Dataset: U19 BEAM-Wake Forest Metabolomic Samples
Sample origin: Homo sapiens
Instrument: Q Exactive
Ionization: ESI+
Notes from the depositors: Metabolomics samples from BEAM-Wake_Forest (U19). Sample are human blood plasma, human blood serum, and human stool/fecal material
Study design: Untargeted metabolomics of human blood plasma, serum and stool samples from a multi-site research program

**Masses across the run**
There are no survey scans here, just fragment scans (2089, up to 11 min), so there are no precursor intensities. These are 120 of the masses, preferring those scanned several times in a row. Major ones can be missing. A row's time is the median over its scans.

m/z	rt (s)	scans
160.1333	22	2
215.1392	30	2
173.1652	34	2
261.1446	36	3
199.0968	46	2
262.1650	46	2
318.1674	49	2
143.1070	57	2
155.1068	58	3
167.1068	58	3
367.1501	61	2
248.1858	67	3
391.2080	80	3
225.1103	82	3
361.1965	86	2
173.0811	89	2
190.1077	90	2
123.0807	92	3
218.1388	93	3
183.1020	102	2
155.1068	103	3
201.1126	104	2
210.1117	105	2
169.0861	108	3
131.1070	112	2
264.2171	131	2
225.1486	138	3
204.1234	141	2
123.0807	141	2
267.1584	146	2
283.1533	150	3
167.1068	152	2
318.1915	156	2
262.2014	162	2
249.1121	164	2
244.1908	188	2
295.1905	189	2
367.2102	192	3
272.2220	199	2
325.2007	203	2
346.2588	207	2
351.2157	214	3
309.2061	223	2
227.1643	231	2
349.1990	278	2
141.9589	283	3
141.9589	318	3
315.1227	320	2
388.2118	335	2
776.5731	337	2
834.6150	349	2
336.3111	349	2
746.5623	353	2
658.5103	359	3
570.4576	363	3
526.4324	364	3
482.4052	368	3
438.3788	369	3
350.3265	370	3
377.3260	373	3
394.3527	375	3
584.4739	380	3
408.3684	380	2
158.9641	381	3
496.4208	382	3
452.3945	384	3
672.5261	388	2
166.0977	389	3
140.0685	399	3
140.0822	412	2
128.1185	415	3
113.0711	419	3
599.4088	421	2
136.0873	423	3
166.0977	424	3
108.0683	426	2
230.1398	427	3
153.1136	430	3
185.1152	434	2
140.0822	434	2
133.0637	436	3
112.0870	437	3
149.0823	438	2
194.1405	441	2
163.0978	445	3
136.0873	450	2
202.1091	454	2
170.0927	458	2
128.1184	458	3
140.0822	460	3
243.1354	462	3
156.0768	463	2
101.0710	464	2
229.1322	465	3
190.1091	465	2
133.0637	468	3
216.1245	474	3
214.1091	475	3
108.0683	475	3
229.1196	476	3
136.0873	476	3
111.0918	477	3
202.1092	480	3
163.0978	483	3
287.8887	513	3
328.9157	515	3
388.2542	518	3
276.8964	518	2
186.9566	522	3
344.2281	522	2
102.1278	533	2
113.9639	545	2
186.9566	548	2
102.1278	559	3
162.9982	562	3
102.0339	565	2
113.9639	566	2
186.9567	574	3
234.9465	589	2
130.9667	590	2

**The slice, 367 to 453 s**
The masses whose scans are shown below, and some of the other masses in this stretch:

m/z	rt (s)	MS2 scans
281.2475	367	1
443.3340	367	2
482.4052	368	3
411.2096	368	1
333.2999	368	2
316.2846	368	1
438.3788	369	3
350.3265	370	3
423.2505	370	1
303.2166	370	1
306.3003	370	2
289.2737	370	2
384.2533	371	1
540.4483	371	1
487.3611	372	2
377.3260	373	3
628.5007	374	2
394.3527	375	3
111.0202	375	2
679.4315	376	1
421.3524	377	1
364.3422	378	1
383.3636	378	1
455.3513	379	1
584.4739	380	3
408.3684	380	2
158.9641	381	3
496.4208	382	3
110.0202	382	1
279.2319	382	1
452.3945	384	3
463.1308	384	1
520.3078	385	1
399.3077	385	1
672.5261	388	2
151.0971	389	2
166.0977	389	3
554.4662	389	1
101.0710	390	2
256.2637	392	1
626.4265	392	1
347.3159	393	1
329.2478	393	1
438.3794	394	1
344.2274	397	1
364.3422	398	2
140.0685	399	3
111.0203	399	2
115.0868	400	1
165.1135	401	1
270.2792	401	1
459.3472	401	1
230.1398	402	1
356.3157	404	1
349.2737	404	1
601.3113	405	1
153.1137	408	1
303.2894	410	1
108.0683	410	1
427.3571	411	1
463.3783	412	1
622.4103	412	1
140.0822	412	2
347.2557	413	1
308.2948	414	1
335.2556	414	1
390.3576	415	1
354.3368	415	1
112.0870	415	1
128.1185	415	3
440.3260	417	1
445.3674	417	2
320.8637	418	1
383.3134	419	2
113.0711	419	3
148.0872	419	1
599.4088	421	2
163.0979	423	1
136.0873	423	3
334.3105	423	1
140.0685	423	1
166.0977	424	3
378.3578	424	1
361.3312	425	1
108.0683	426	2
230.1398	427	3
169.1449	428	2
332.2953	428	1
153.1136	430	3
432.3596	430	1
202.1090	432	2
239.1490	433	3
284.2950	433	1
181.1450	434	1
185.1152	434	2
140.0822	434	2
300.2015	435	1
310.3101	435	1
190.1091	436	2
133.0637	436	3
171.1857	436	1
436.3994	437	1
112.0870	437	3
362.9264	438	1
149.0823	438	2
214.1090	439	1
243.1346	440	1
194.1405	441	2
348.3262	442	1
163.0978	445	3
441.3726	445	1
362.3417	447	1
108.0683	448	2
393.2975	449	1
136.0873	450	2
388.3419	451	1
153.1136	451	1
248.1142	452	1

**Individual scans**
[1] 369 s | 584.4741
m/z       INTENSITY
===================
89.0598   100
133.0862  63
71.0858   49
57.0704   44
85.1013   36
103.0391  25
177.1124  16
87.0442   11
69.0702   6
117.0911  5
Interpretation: [M+NH4]+ of C30H62O9; a weak lead is CCCCCCCCCCCCCCOCCOCCOCCOCCOCCOCCOCCOCCO or something close to it. Class: Organooxygen compounds.
Assigned peaks: 57.0704 C4H9+; 69.0702 C5H9+; 71.0858 C5H11+; 85.1013 C6H13+; 87.0442 C4H7O2+; 89.0598 C4H9O2+; 103.0391 C4H7O3+; 117.0911 C6H13O2+; 133.0862 C6H13O3+; 177.1124 C8H17O4+

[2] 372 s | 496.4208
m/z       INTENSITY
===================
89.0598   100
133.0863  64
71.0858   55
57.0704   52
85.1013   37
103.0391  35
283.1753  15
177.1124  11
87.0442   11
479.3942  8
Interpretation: C26H58NO7+; most likely C26H54O7 as [M+NH4]+. No structure assigned. Class: Organooxygen compounds.
Assigned peaks: 57.0704 C4H9+; 71.0858 C5H11+; 85.1013 C6H13+; 87.0442 C4H7O2+; 103.0391 C4H7O3+; 283.1753 C12H27O7+; 479.3942 C26H55O7+ loss of NH3
Candidates for C26H54O7 [M+NH4]+, with the chance of each: 3,6,9,12,15,18-Hexaoxadotriacontan-1-ol, CCCCCCCCCCCCCCOCCOCCOCCOCCOCCOCCO 48%; something else 52%

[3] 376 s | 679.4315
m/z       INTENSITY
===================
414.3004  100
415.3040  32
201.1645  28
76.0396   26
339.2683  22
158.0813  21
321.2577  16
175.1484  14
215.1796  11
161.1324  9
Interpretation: Small ions: 161.1324 C12H17+, 158.0813 C7H12NO3+, 76.0396 C2H6NO2+.

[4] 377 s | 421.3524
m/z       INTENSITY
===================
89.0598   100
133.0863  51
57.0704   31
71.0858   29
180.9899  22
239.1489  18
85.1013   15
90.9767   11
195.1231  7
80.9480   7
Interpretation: C23H49O6+; most likely C23H48O6 as [M+H]+. No structure assigned. Class: Organooxygen compounds.
Assigned peaks: 57.0704 C4H9+; 71.0858 C5H11+; 85.1013 C6H13+; 195.1231 C8H19O5+; 239.1489 C10H23O6+
Candidates for C23H48O6 [M+H]+, with the chance of each: 2-[2-[2-[2-(2-tridecoxyethoxy)ethoxy]ethoxy]ethoxy]ethanol, CCCCCCCCCCCCCOCCOCCOCCOCCOCCO 48%; something else 52%

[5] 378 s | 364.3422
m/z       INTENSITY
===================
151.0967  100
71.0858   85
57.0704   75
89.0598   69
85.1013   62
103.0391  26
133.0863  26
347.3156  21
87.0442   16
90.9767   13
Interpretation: C20H46NO4+; most likely C20H42O4 as [M+NH4]+. No structure assigned. Class: Organooxygen compounds.
Assigned peaks: 57.0704 C4H9+; 71.0858 C5H11+; 85.1013 C6H13+; 87.0442 C4H7O2+; 103.0391 C4H7O3+; 151.0967 C6H15O4+; 347.3156 C20H43O4+ loss of NH3
Candidates for C20H42O4 [M+NH4]+, with the chance of each: 2-[2-(2-tetradecoxyethoxy)ethoxy]ethanol, CCCCCCCCCCCCCCOCCOCCOCCO 44%; something else 56%

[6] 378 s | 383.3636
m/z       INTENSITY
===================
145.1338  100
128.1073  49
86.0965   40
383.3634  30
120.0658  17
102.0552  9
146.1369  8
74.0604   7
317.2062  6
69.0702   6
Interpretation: C23H47N2O2+; most likely C23H46N2O2 as [M+H]+. No structure assigned.
Assigned peaks: 69.0702 C5H9+; 74.0604 C3H8NO+; 86.0965 C5H12N+; 102.0552 C4H8NO2+; 128.1073 C7H14NO+; 145.1338 C7H17N2O+; 383.3634 C23H47N2O2+ (precursor)
Candidates for C23H46N2O2 [M+H]+, with the chance of each: CCCCCCCCCCCCCCCC(=O)NCCCCCNC(C)=O (in silico) 19%; something else 81%

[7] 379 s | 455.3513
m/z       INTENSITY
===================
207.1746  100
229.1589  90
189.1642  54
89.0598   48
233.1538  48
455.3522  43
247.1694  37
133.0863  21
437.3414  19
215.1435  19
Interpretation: Best ion formula, uncertain: C30H47O3+.
Assigned peaks: 189.1642 C14H21+; 207.1746 C14H23O+; 215.1435 C15H19O+; 229.1589 C16H21O+; 233.1538 C15H21O2+; 247.1694 C16H23O2+; 437.3414 C30H45O2+ loss of H2O; 455.3522 C30H47O3+ (precursor)
Candidates for C30H46O3 [M+H]+, with the chance of each: Abruslactone A, CC12CC(OC1=O)C1(C)CCC3(C)C(=CCC4C5(C)CCC(O)C(C)(C)C5CCC43C)C1C2 14%; something else 86%

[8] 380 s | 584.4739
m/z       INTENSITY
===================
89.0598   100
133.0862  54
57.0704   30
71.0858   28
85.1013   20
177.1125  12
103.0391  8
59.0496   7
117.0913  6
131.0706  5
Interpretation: C30H66NO9+; most likely C30H62O9 as [M+NH4]+. No structure assigned. Class: Organooxygen compounds.
Assigned peaks: 57.0704 C4H9+; 59.0496 C3H7O+; 71.0858 C5H11+; 85.1013 C6H13+; 89.0598 C4H9O2+; 103.0391 C4H7O3+; 117.0913 C6H13O2+; 131.0706 C6H11O3+; 133.0862 C6H13O3+; 177.1125 C8H17O4+
Candidates for C30H62O9 [M+NH4]+, with the chance of each: CCCCCCCCCCCCCCOCCOCCOCCOCCOCCOCCOCCOCCO 50%; something else 50%

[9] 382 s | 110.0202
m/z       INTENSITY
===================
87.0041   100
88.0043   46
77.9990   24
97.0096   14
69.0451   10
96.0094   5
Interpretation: Likely inorganic or metal-containing ion. A better scan would help confirm this.

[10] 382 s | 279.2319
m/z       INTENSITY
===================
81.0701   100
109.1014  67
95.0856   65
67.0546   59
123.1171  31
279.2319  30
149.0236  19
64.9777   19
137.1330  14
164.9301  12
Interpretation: Ion formula C18H31O2+; adduct and structure open. Class: Fatty Acyls. May be an in-source fragment.
Assigned peaks: 67.0546 C5H7+; 81.0701 C6H9+; 95.0856 C7H11+; 109.1014 C8H13+; 123.1171 C9H15+; 137.1330 C10H17+; 279.2319 C18H31O2+ (precursor)

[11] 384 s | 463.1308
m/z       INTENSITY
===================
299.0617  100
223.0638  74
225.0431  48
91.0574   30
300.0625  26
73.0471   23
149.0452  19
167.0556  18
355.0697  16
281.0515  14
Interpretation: Small ions: 149.0452 C5H9O5+.

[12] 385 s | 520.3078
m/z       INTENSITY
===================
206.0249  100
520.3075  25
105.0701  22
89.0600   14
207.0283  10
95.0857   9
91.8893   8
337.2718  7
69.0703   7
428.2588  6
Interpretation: Small ions: 105.0701 C8H9+, 95.0857 C7H11+, 89.0600 C4H9O2+, 69.0703 C5H9+.

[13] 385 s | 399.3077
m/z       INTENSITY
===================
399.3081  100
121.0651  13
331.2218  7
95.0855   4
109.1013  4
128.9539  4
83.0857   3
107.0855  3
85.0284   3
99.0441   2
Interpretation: C21H44NaO5+; most likely C21H44O5 as [M+Na]+. No structure assigned. Class: Organooxygen compounds. This ion alone may not settle the call.
Assigned peaks: 83.0857 C6H11+; 85.0284 C4H5O2+; 95.0855 C7H11+; 99.0441 C5H7O2+; 107.0855 C8H11+; 109.1013 C8H13+; 121.0651 C8H9O+; 399.3081 C21H44NaO5+ (precursor)

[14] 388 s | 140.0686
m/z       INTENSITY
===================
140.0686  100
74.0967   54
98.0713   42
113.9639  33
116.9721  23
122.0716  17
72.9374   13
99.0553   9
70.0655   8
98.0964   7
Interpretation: Small ions: 99.0553 C4H7N2O+, 98.0713 C4H8N3+, 70.0655 C4H8N+. Commonly read as 70.0655 (proline immonium), though other structures fit.

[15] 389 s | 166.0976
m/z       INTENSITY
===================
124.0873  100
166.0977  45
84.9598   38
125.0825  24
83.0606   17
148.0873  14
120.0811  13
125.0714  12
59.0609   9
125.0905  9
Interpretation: C8H12N3O+; most likely C8H11N3O as [M+H]+. No structure assigned.
Assigned peaks: 59.0609 C2H7N2+; 83.0606 C4H7N2+ loss of C4H5NO; 124.0873 C6H10N3+ loss of C2H2O; 125.0714 C6H9N2O+ loss of C2H3N; 148.0873 C8H10N3+ loss of H2O; 166.0977 C8H12N3O+ (precursor)
Candidates for C8H11N3O [M+H]+, with the chance of each: N-(2,5-dimethylpyrimidin-4-yl)acetamide, CC(=O)Nc1nc(C)ncc1C (in silico) 9%; CC(=O)Nc1cnc(C)nc1C (in silico) 4%; CC(=O)Nc1nc(C)cnc1C (in silico) 4%; something else 83%

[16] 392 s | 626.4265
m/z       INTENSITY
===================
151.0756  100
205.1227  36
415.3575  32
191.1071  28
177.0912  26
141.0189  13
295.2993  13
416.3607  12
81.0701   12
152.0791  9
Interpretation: C34H60NO9+; most likely C34H56O9 as [M+NH4]+. No structure assigned. Class: Prenol lipids.
Assigned peaks: 81.0701 C6H9+; 141.0189 C6H5O4+; 151.0756 C9H11O2+; 177.0912 C11H13O2+; 191.1071 C12H15O2+; 205.1227 C13H17O2+; 295.2993 C20H39O+; 415.3575 C28H47O2+

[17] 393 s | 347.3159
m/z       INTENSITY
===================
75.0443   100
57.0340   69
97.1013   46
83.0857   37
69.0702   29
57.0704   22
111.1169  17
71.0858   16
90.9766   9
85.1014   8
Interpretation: C20H43O4+; most likely C20H42O4 as [M+H]+. No structure assigned.
Assigned peaks: 57.0340 C3H5O+; 57.0704 C4H9+; 69.0702 C5H9+; 71.0858 C5H11+; 75.0443 C3H7O2+; 83.0857 C6H11+; 85.1014 C6H13+; 97.1013 C7H13+; 111.1169 C8H15+
Candidates for C20H42O4 [M+H]+, with the chance of each: 3-(2-hydroxyheptadecoxy)propane-1,2-diol, CCCCCCCCCCCCCCCC(O)COCC(O)CO 5%; 1-O-(2R-methoxy-hexadecyl)-glycerol, CCCCCCCCCCCCCCC(COCC(O)CO)OC 5%; something else 90%

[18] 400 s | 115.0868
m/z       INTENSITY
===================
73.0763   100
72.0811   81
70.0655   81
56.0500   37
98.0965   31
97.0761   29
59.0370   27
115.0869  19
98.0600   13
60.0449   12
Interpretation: C5H11N2O+; most likely C5H10N2O as [M+H]+. No structure assigned.
Assigned peaks: 56.0500 C3H6N+ loss of C2H5NO; 60.0449 C2H6NO+ loss of C3H5N; 70.0655 C4H8N+ loss of CH3NO; 72.0811 C4H10N+ loss of HNCO; 73.0763 C3H9N2+ loss of C2H2O; 97.0761 C5H9N2+ loss of H2O; 98.0600 C5H8NO+ loss of NH3; 115.0869 C5H11N2O+ (precursor)

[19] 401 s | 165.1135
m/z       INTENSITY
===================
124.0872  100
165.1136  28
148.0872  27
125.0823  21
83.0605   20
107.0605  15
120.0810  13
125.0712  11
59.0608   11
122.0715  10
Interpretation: Ion formula C8H13N4+; adduct and structure open.
Assigned peaks: 59.0608 C2H7N2+; 83.0605 C4H7N2+ loss of C4H6N2; 107.0605 C6H7N2+ loss of C2H6N2; 122.0715 C6H8N3+ loss of C2H5N; 124.0872 C6H10N3+ loss of C2H3N; 125.0823 C5H9N4+ loss of C3H4; 148.0872 C8H10N3+ loss of NH3; 165.1136 C8H13N4+ (precursor)

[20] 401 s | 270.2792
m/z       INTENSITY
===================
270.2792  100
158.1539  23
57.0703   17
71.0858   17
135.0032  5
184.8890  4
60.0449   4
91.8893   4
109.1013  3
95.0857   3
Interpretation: C17H36NO+; most likely C17H35NO as [M+H]+. No structure assigned.
Assigned peaks: 57.0703 C4H9+; 60.0449 C2H6NO+; 71.0858 C5H11+; 95.0857 C7H11+; 109.1013 C8H13+; 158.1539 C9H20NO+; 270.2792 C17H36NO+ (precursor)
Candidates for C17H35NO [M+H]+, with the chance of each: N,N-bis(2-ethylhexyl)formamide, CCCCC(CC)CN(C=O)CC(CC)CCCC 28%; N,N-dioctylformamide, CCCCCCCCN(C=O)CCCCCCCC 6%; N-octylnonanamide, CCCCCCCCNC(=O)CCCCCCCC 4%; something else 62%

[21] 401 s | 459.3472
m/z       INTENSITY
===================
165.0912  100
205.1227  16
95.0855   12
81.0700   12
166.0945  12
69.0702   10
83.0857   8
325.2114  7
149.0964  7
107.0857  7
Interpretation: Ion formula C29H47O4+; adduct and structure open. Class: Prenol lipids.
Assigned peaks: 69.0702 C5H9+; 81.0700 C6H9+; 83.0857 C6H11+; 95.0855 C7H11+; 107.0857 C8H11+; 149.0964 C10H13O+; 165.0912 C10H13O2+; 205.1227 C13H17O2+

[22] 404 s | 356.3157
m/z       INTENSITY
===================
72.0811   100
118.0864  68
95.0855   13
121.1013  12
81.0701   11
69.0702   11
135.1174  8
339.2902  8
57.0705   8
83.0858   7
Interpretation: Ion formula C21H42NO3+; adduct and structure open. Class: Carboxylic acids and derivatives.
Assigned peaks: 57.0705 C4H9+; 69.0702 C5H9+; 72.0811 C4H10N+; 81.0701 C6H9+; 83.0858 C6H11+; 95.0855 C7H11+; 118.0864 C5H12NO2+; 121.1013 C9H13+; 135.1174 C10H15+; 339.2902 C21H39O3+ loss of NH3

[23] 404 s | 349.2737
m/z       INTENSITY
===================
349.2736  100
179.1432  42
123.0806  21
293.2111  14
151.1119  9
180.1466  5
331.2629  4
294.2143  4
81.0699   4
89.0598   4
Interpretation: Ion formula C22H37O3+; adduct and structure open.
Assigned peaks: 81.0699 C6H9+; 123.0806 C8H11O+; 151.1119 C10H15O+; 179.1432 C12H19O+; 293.2111 C18H29O3+ loss of C4H8; 331.2629 C22H35O2+ loss of H2O; 349.2736 C22H37O3+ (precursor)

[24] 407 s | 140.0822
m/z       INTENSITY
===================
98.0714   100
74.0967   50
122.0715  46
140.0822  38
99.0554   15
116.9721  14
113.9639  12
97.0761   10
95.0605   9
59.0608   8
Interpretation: C6H10N3O+; most likely C6H9N3O as [M+H]+. No structure assigned.
Assigned peaks: 59.0608 C2H7N2+ loss of C4H3NO; 95.0605 C5H7N2+ loss of CH3NO; 97.0761 C5H9N2+ loss of HNCO; 98.0714 C4H8N3+ loss of C2H2O; 99.0554 C4H7N2O+ loss of C2H3N; 122.0715 C6H8N3+ loss of H2O; 140.0822 C6H10N3O+ (precursor)

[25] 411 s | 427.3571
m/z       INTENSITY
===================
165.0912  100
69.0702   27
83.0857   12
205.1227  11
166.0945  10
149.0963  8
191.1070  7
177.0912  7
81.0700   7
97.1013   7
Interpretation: Ion formula C29H47O2+; adduct and structure open. Class: Prenol lipids.
Assigned peaks: 69.0702 C5H9+; 81.0700 C6H9+; 83.0857 C6H11+; 97.1013 C7H13+; 149.0963 C10H13O+; 165.0912 C10H13O2+; 177.0912 C11H13O2+; 191.1070 C12H15O2+; 205.1227 C13H17O2+

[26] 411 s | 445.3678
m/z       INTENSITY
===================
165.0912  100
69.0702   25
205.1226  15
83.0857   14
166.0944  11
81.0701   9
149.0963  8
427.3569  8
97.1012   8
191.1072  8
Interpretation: C29H49O3+; most likely C29H48O3 as [M+H]+. No structure assigned. Class: Prenol lipids.
Assigned peaks: 69.0702 C5H9+; 81.0701 C6H9+; 83.0857 C6H11+; 97.1012 C7H13+; 149.0963 C10H13O+; 165.0912 C10H13O2+; 191.1072 C12H15O2+; 205.1226 C13H17O2+; 427.3569 C29H47O2+ loss of H2O
Candidates for C29H48O3 [M+H]+, with the chance of each: Cc1c(C)c2c(c(C)c1O)CC(=O)C(C)(CCCC(C)CCCC(C)CCCC(C)C)O2 17%; Cc1c(C)c2c(c(C)c1O)CCC(C)(CCCC(C)CCCC(C)CCCC1(C)CO1)O2 (in silico) 6%; something else 77%

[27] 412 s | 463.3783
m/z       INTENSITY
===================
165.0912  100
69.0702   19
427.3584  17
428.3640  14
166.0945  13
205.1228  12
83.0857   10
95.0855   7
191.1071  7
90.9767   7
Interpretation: [M+H]+ of C29H50O4; a weak lead is Cc1c(C)c2c(c(C)c1O)CCC(C)(CCCC(C)CCCC(C)(O)CCCC(C)(C)O)O2 or something close to it. Class: Prenol lipids.
Assigned peaks: 69.0702 C5H9+; 83.0857 C6H11+; 95.0855 C7H11+; 165.0912 C10H13O2+; 191.1071 C12H15O2+; 205.1228 C13H17O2+; 427.3584 C29H47O2+ loss of 2 H2O; 428.3640 C29H48O2+•
Candidates for C29H50O4 [M+H]+, with the chance of each: Cc1c(C)c2c(c(C)c1O)CCC(C)(CCCC(C)CCCC(C)(O)CCCC(C)(C)O)O2 15%; Cc1c(C)c2c(c(C)c1O)CCC(C)(CCCC(C)CC(O)CC(C)CCCC(C)(C)O)O2 5%; something else 80%

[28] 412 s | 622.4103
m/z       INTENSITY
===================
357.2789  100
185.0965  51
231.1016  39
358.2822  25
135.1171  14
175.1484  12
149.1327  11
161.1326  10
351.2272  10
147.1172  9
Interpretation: C38H56NO6+; most likely C38H52O6 as [M+NH4]+. No structure assigned. Class: Steroids and steroid derivatives.
Assigned peaks: 135.1171 C10H15+; 147.1172 C11H15+; 149.1327 C11H17+; 161.1326 C12H17+; 175.1484 C13H19+; 185.0965 C13H13O+; 231.1016 C14H15O3+; 357.2789 C24H37O2+
Candidates for C38H52O6 [M+NH4]+, with the chance of each: COc1ccc2cc(C(C)C(=O)OC3CCC4(C)C(C3)CC(O)C3C4CCC4(C)C(C(C)CCC(=O)O)CCC34)ccc2c1 (in silico) 9%; COc1ccc2cc(C(C)C(=O)OC3CCC4(C)C(CCC5C4CC(O)C4(C)C(C(C)CCC(=O)O)CCC54)C3)ccc2c1 (in silico) 3%; something else 88%

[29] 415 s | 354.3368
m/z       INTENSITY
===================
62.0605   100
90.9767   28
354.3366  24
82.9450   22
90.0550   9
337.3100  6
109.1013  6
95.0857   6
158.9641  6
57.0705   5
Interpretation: Level 3: NAE 20:1 | C22H43NO2 | [M+H]+. Double-bond position and branching are not determined.
Assigned peaks: 57.0705 C4H9+; 62.0605 C2H8NO+; 90.0550 C3H8NO2+; 95.0857 C7H11+; 109.1013 C8H13+; 337.3100 C22H41O2+ loss of NH3; 354.3366 C22H44NO2+ (precursor)

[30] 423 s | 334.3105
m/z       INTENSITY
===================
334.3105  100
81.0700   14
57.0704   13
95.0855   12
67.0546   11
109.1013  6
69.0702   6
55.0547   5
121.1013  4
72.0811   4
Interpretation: Ion formula C22H40NO+; adduct and structure open. Class: Fatty Acyls.
Assigned peaks: 55.0547 C4H7+; 57.0704 C4H9+; 67.0546 C5H7+; 69.0702 C5H9+; 72.0811 C4H10N+; 81.0700 C6H9+; 95.0855 C7H11+; 109.1013 C8H13+; 121.1013 C9H13+; 334.3105 C22H40NO+ (precursor)

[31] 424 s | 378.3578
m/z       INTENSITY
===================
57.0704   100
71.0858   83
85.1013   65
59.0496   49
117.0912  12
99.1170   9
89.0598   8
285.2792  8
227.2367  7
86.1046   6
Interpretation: [M+NH4]+ of C21H44O4; a weak lead is 1-[1-(1-dodecoxypropan-2-yloxy)propan-2-yloxy]propan-2-ol, CCCCCCCCCCCCOCC(C)OCC(C)OCC(C)O or something close to it. Class: Organooxygen compounds.
Assigned peaks: 57.0704 C4H9+; 59.0496 C3H7O+; 71.0858 C5H11+; 85.1013 C6H13+; 99.1170 C7H15+; 117.0912 C6H13O2+; 285.2792 C18H37O2+

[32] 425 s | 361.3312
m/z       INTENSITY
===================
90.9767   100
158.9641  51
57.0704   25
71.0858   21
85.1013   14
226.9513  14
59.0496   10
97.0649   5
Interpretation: Comes out with scan 31, and the two masses fit one molecule, C21H44O4, as [M+NH4]+ there and [M+H]+ here. That would make the ion C21H45O4+.

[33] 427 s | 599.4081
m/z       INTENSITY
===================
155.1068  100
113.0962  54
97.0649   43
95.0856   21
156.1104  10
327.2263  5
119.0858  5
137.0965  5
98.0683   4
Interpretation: Best ion formula, uncertain: C40H55O4+.
Assigned peaks: 95.0856 C7H11+; 97.0649 C6H9O+; 113.0962 C7H13O+; 119.0858 C9H11+; 137.0965 C9H13O+; 155.1068 C9H15O2+

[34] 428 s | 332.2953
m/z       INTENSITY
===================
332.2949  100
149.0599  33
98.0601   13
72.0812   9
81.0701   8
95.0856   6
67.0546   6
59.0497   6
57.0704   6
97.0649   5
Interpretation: Ion formula C22H38NO+; adduct and structure open.
Assigned peaks: 57.0704 C4H9+; 59.0497 C3H7O+; 67.0546 C5H7+; 72.0812 C4H10N+; 81.0701 C6H9+; 95.0856 C7H11+; 97.0649 C6H9O+; 98.0601 C5H8NO+; 332.2949 C22H38NO+ (precursor)

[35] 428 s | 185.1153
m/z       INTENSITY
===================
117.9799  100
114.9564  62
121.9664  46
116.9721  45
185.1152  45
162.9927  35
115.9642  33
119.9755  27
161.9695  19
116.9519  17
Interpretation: No confident match or formula.

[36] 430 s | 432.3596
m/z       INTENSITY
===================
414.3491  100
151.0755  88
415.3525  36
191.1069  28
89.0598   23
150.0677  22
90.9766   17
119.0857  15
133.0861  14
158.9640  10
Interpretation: Precursor loses H2O to 414.3491. Small ions: 133.0861 C6H13O3+, 119.0857 C9H11+, 89.0598 C4H9O2+. Commonly read as 89.0598 (polyethylene glycol unit), though other structures fit.

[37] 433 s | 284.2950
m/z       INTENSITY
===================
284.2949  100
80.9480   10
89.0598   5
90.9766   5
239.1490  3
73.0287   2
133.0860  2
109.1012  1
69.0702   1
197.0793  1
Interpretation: Best ion formula, uncertain: C18H38NO+.

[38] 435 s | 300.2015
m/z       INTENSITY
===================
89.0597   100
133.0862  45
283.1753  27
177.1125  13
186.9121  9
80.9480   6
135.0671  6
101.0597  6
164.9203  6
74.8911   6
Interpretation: [M+NH4]+ of C12H26O7, probably Hexaethylene glycol, OCCOCCOCCOCCOCCOCCO. Class: Organooxygen compounds. A better scan would help confirm this.
Assigned peaks: 89.0597 C4H9O2+; 101.0597 C5H9O2+; 133.0862 C6H13O3+; 283.1753 C12H27O7+ loss of NH3
Candidates for C12H26O7 [M+NH4]+, with the chance of each: Hexaethylene glycol, OCCOCCOCCOCCOCCOCCO 90%; something else 10%

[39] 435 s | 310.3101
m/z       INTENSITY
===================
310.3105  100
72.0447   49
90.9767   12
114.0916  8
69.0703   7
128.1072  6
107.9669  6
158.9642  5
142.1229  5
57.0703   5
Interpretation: Best ion formula, uncertain: C20H40NO+.
Assigned peaks: 57.0703 C4H9+; 69.0703 C5H9+; 72.0447 C3H6NO+; 114.0916 C6H12NO+; 128.1072 C7H14NO+; 142.1229 C8H16NO+; 310.3105 C20H40NO+ (precursor)

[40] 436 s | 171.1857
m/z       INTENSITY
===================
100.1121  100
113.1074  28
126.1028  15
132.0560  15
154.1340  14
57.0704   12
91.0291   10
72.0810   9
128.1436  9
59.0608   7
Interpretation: C10H23N2+; most likely C10H22N2 as [M+H]+. No structure assigned.
Assigned peaks: 57.0704 C4H9+; 59.0608 C2H7N2+; 72.0810 C4H10N+ loss of C6H13N; 100.1121 C6H14N+ loss of C4H9N; 113.1074 C6H13N2+ loss of C4H10; 128.1436 C8H18N+ loss of C2H5N

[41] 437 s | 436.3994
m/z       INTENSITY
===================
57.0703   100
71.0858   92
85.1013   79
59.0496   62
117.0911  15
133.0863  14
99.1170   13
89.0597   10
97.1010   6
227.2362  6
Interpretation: [M+NH4]+ of C24H50O5; a weak lead is CCCCCCCCCCCCOCC(C)OCC(C)OCC(C)OCC(C)O or something close to it. Class: Organooxygen compounds.
Assigned peaks: 57.0703 C4H9+; 59.0496 C3H7O+; 71.0858 C5H11+; 85.1013 C6H13+; 97.1010 C7H13+; 99.1170 C7H15+; 117.0911 C6H13O2+

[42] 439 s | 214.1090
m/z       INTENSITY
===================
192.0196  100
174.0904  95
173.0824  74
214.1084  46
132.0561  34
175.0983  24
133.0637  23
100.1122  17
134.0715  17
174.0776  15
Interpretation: Ion formula C11H12N5+; adduct and structure open.
Assigned peaks: 132.0561 C7H6N3+ loss of C4H6N2; 133.0637 C7H7N3+•; 134.0715 C7H8N3+ loss of C4H4N2; 173.0824 C9H9N4+ loss of C2H3N; 174.0776 C8H8N5+ loss of C3H4; 174.0904 C9H10N4+•; 175.0983 C9H11N4+ loss of C2HN; 214.1084 C11H12N5+ (precursor)

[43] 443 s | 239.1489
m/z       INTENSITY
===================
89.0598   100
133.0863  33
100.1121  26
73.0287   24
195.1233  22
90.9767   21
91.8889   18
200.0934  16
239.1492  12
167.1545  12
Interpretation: [M+H]+ of C10H22O6; a weak lead is pentaethylene glycol, OCCOCCOCCOCCOCCO or something close to it.
Assigned peaks: 73.0287 C3H5O2+; 89.0598 C4H9O2+; 133.0863 C6H13O3+; 195.1233 C8H19O5+ loss of C2H4O; 239.1492 C10H23O6+ (precursor)
Candidates for C10H22O6 [M+H]+, with the chance of each: pentaethylene glycol, OCCOCCOCCOCCOCCO 43%; something else 57%

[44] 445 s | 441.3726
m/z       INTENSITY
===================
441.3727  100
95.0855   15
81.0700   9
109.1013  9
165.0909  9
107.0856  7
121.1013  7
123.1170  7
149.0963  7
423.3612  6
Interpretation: C30H49O2+; most likely C30H48O2 as [M+H]+. No structure assigned. Class: Prenol lipids. A better scan would help confirm this.
Assigned peaks: 81.0700 C6H9+; 95.0855 C7H11+; 107.0856 C8H11+; 109.1013 C8H13+; 121.1013 C9H13+; 123.1170 C9H15+; 149.0963 C10H13O+; 165.0909 C10H13O2+; 441.3727 C30H49O2+ (precursor)
Candidates for C30H48O2 [M+H]+, with the chance of each: 11-oxo-alpha-amyrin, CC1CCC2(C)CCC3(C)C(=CC(=O)C4C5(C)CCC(O)C(C)(C)C5CCC43C)C2C1C 7%; 11-oxo-beta-amyrin, CC1(C)CCC2(C)CCC3(C)C(=CC(=O)C4C5(C)CCC(O)C(C)(C)C5CCC43C)C2C1 7%; something else 86%

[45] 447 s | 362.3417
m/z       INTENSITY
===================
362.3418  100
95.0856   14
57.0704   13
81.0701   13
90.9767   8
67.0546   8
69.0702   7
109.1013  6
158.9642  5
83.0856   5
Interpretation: C24H44NO+; most likely C24H43NO as [M+H]+. No structure assigned.
Assigned peaks: 57.0704 C4H9+; 67.0546 C5H7+; 69.0702 C5H9+; 81.0701 C6H9+; 83.0856 C6H11+; 95.0856 C7H11+; 109.1013 C8H13+; 362.3418 C24H44NO+ (precursor)

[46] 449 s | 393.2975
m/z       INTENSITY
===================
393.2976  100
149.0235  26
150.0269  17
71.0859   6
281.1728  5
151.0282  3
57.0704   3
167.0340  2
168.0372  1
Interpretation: Ion formula C22H42NaO4+; adduct and structure open.

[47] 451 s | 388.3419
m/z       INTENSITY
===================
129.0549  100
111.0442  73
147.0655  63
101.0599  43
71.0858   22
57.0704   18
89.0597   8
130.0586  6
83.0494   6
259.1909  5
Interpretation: Best structure, with high confidence: Di(2-ethylhexyl) adipate, CCCCC(CC)COC(=O)CCCCC(=O)OCC(CC)CCCC (C22H42O4, [M+NH4]+). Class: Fatty Acyls.
Assigned peaks: 57.0704 C4H9+; 71.0858 C5H11+; 83.0494 C5H7O+; 101.0599 C5H9O2+; 111.0442 C6H7O2+; 129.0549 C6H9O3+; 147.0655 C6H11O4+; 259.1909 C14H27O4+
Candidates for C22H42O4 [M+NH4]+, with the chance of each: Di(2-ethylhexyl) adipate, CCCCC(CC)COC(=O)CCCCC(=O)OCC(CC)CCCC 92%; something else 8%

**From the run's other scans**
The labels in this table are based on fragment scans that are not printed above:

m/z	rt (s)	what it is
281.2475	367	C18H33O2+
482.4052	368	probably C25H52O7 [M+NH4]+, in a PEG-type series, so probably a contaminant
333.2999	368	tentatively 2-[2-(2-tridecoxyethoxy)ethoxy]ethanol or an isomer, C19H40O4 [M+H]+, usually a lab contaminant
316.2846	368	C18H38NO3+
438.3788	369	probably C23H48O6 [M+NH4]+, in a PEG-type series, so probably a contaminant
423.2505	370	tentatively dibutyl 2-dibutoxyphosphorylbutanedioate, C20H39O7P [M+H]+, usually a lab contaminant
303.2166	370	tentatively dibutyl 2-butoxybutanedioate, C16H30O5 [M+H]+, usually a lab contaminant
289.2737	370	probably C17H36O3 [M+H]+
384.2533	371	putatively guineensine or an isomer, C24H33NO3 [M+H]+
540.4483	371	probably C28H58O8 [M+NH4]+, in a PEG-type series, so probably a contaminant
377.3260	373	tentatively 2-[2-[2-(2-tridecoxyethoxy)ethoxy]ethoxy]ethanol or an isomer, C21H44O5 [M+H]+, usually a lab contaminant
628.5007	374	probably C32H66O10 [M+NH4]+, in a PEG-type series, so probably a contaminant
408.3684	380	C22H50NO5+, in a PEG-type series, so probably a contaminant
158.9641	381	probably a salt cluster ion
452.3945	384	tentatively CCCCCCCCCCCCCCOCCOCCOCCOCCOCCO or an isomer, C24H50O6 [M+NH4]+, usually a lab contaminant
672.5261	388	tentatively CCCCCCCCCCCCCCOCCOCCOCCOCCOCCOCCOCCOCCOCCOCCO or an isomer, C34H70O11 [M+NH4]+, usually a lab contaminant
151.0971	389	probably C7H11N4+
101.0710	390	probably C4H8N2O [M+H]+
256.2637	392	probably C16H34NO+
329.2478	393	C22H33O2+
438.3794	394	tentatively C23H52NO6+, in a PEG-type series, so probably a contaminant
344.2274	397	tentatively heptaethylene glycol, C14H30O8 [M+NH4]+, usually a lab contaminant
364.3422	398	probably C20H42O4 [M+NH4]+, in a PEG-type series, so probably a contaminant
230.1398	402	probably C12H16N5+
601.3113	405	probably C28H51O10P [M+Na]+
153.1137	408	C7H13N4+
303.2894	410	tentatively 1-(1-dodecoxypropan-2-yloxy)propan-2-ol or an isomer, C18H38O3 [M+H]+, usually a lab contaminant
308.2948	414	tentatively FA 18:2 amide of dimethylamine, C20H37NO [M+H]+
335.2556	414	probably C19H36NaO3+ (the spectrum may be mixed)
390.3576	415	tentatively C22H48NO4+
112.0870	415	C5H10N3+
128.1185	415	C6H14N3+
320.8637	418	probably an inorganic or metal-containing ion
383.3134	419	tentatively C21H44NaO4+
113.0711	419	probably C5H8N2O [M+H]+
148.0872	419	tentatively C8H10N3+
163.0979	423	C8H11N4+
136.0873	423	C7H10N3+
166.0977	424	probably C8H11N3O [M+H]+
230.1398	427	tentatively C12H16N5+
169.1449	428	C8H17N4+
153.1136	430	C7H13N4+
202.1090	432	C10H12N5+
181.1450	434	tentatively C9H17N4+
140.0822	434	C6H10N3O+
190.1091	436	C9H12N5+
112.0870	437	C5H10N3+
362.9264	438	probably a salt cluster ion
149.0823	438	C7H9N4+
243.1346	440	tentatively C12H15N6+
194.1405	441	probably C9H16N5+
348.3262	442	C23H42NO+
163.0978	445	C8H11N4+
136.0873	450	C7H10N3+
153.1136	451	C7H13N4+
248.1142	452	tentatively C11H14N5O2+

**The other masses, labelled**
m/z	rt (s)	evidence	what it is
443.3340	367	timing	probably [M+Na]+ of the molecule that gives 438.3788 (C23H48O6), in a PEG-type series, so probably a contaminant
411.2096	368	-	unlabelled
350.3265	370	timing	probably [M+NH4]+ of the molecule that gives 333.2999 (tentatively 2-[2-(2-tridecoxyethoxy)ethoxy]ethanol or an isomer), usually a lab contaminant
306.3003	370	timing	probably [M+NH4]+ of the molecule that gives 289.2737 (C17H36O3)
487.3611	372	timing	probably [M+Na]+ of the molecule that gives 482.4052 (C25H52O7), in a PEG-type series, so probably a contaminant
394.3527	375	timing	probably [M+NH4]+ of the molecule that gives 377.3260 (C21H44O5), usually a lab contaminant
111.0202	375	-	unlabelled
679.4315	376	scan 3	unlabelled
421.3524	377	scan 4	probably C23H48O6 [M+H]+
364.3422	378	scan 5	probably C20H42O4 [M+NH4]+, in a PEG-type series, so probably a contaminant
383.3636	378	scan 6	probably C23H46N2O2 [M+H]+
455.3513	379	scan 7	tentatively C30H47O3+
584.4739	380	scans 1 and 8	tentatively CCCCCCCCCCCCCCOCCOCCOCCOCCOCCOCCOCCOCCO or an isomer, C30H62O9 [M+NH4]+, usually a lab contaminant
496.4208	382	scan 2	probably C26H54O7 [M+NH4]+, in a PEG-type series, so probably a contaminant
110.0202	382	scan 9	probably an inorganic or metal-containing ion
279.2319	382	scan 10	C18H31O2+
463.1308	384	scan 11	unlabelled
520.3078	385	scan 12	unlabelled
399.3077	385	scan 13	probably C21H44O5 [M+Na]+, in a PEG-type series, so probably a contaminant
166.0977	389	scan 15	probably C8H11N3O [M+H]+
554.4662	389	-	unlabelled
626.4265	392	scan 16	probably C34H56O9 [M+NH4]+
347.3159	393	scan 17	probably C20H42O4 [M+H]+
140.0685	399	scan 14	unlabelled
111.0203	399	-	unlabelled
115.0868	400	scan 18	probably C5H10N2O [M+H]+
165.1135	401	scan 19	C8H13N4+
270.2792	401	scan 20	probably C17H35NO [M+H]+
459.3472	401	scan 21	C29H47O4+
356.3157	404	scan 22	C21H42NO3+
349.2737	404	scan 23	C22H37O3+
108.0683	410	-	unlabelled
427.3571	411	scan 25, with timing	probably [M+H-2H2O]+ of the molecule that gives 463.3783 (C29H50O4)
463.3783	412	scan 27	tentatively Cc1c(C)c2c(c(C)c1O)CCC(C)(CCCC(C)CCCC(C)(O)CCCC(C)(C)O)O2 or an isomer, C29H50O4 [M+H]+
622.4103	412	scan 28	probably C38H52O6 [M+NH4]+
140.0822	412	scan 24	probably C6H9N3O [M+H]+
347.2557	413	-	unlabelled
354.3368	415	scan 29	NAE 20:1, C22H43NO2 [M+H]+
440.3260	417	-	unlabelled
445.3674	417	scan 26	probably C29H48O3 [M+H]+
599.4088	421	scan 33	tentatively C40H55O4+
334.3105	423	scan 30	C22H40NO+
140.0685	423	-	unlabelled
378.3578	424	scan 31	tentatively 1-[1-(1-dodecoxypropan-2-yloxy)propan-2-yloxy]propan-2-ol or an isomer, C21H44O4 [M+NH4]+, usually a lab contaminant
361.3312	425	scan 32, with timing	probably [M+H]+ of the molecule that gives 378.3578 (C21H44O4), usually a lab contaminant
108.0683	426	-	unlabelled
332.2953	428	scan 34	C22H38NO+
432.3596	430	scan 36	unlabelled
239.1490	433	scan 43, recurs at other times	tentatively pentaethylene glycol or an isomer, C10H22O6 [M+H]+, usually a lab contaminant (perhaps background, or a peak's tail)
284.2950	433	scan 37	tentatively C18H38NO+
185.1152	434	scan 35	unlabelled
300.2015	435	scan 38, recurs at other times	likely Hexaethylene glycol, C12H26O7 [M+NH4]+, usually a lab contaminant (perhaps background, or a peak's tail)
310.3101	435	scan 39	tentatively C20H40NO+
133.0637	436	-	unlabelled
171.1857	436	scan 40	probably C10H22N2 [M+H]+
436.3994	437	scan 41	tentatively CCCCCCCCCCCCOCC(C)OCC(C)OCC(C)OCC(C)O or an isomer, C24H50O5 [M+NH4]+, usually a lab contaminant
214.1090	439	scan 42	C11H12N5+
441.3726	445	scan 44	probably C30H48O2 [M+H]+
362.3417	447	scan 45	probably C24H43NO [M+H]+
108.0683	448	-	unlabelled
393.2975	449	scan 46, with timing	probably [M+Na]+ of the molecule that gives 388.3419 (Di(2-ethylhexyl) adipate), usually a lab contaminant
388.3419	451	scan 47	Di(2-ethylhexyl) adipate, C22H42O4 [M+NH4]+, usually a lab contaminant

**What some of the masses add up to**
- At 368 s, 2 masses probably come from one molecule, C25H52O7, in a PEG-type series, so probably a contaminant: 482.4052 [M+NH4]+ and 487.3611 [M+Na]+.
- At 368 s, 2 masses probably come from one molecule, tentatively 2-[2-(2-tridecoxyethoxy)ethoxy]ethanol or an isomer (C19H40O4), usually a lab contaminant: 333.2999 [M+H]+ and 350.3265 [M+NH4]+.
- At 369 s, 2 masses probably come from one molecule, C23H48O6, in a PEG-type series, so probably a contaminant: 438.3788 [M+NH4]+ and 443.3340 [M+Na]+.
- At 370 s, 2 masses probably come from one molecule, C17H36O3: 289.2737 [M+H]+ and 306.3003 [M+NH4]+.
- At 373 s, 2 masses probably come from one molecule, tentatively 2-[2-[2-(2-tridecoxyethoxy)ethoxy]ethoxy]ethanol or an isomer (C21H44O5), usually a lab contaminant: 377.3260 [M+H]+ and 394.3527 [M+NH4]+.
- At 412 s, 2 masses probably come from one molecule, tentatively Cc1c(C)c2c(c(C)c1O)CCC(C)(CCCC(C)CCCC(C)(O)CCCC(C)(C)O)O2 or an isomer (C29H50O4): 463.3783 [M+H]+ and 427.3571 [M+H-2H2O]+.
- At 424 s, 2 masses probably come from one molecule, tentatively 1-[1-(1-dodecoxypropan-2-yloxy)propan-2-yloxy]propan-2-ol or an isomer (C21H44O4), usually a lab contaminant: 378.3578 [M+NH4]+ and 361.3312 [M+H]+.
- At 451 s, 2 masses probably come from one molecule, Di(2-ethylhexyl) adipate (C22H42O4), usually a lab contaminant: 388.3419 [M+NH4]+ and 393.2975 [M+Na]+.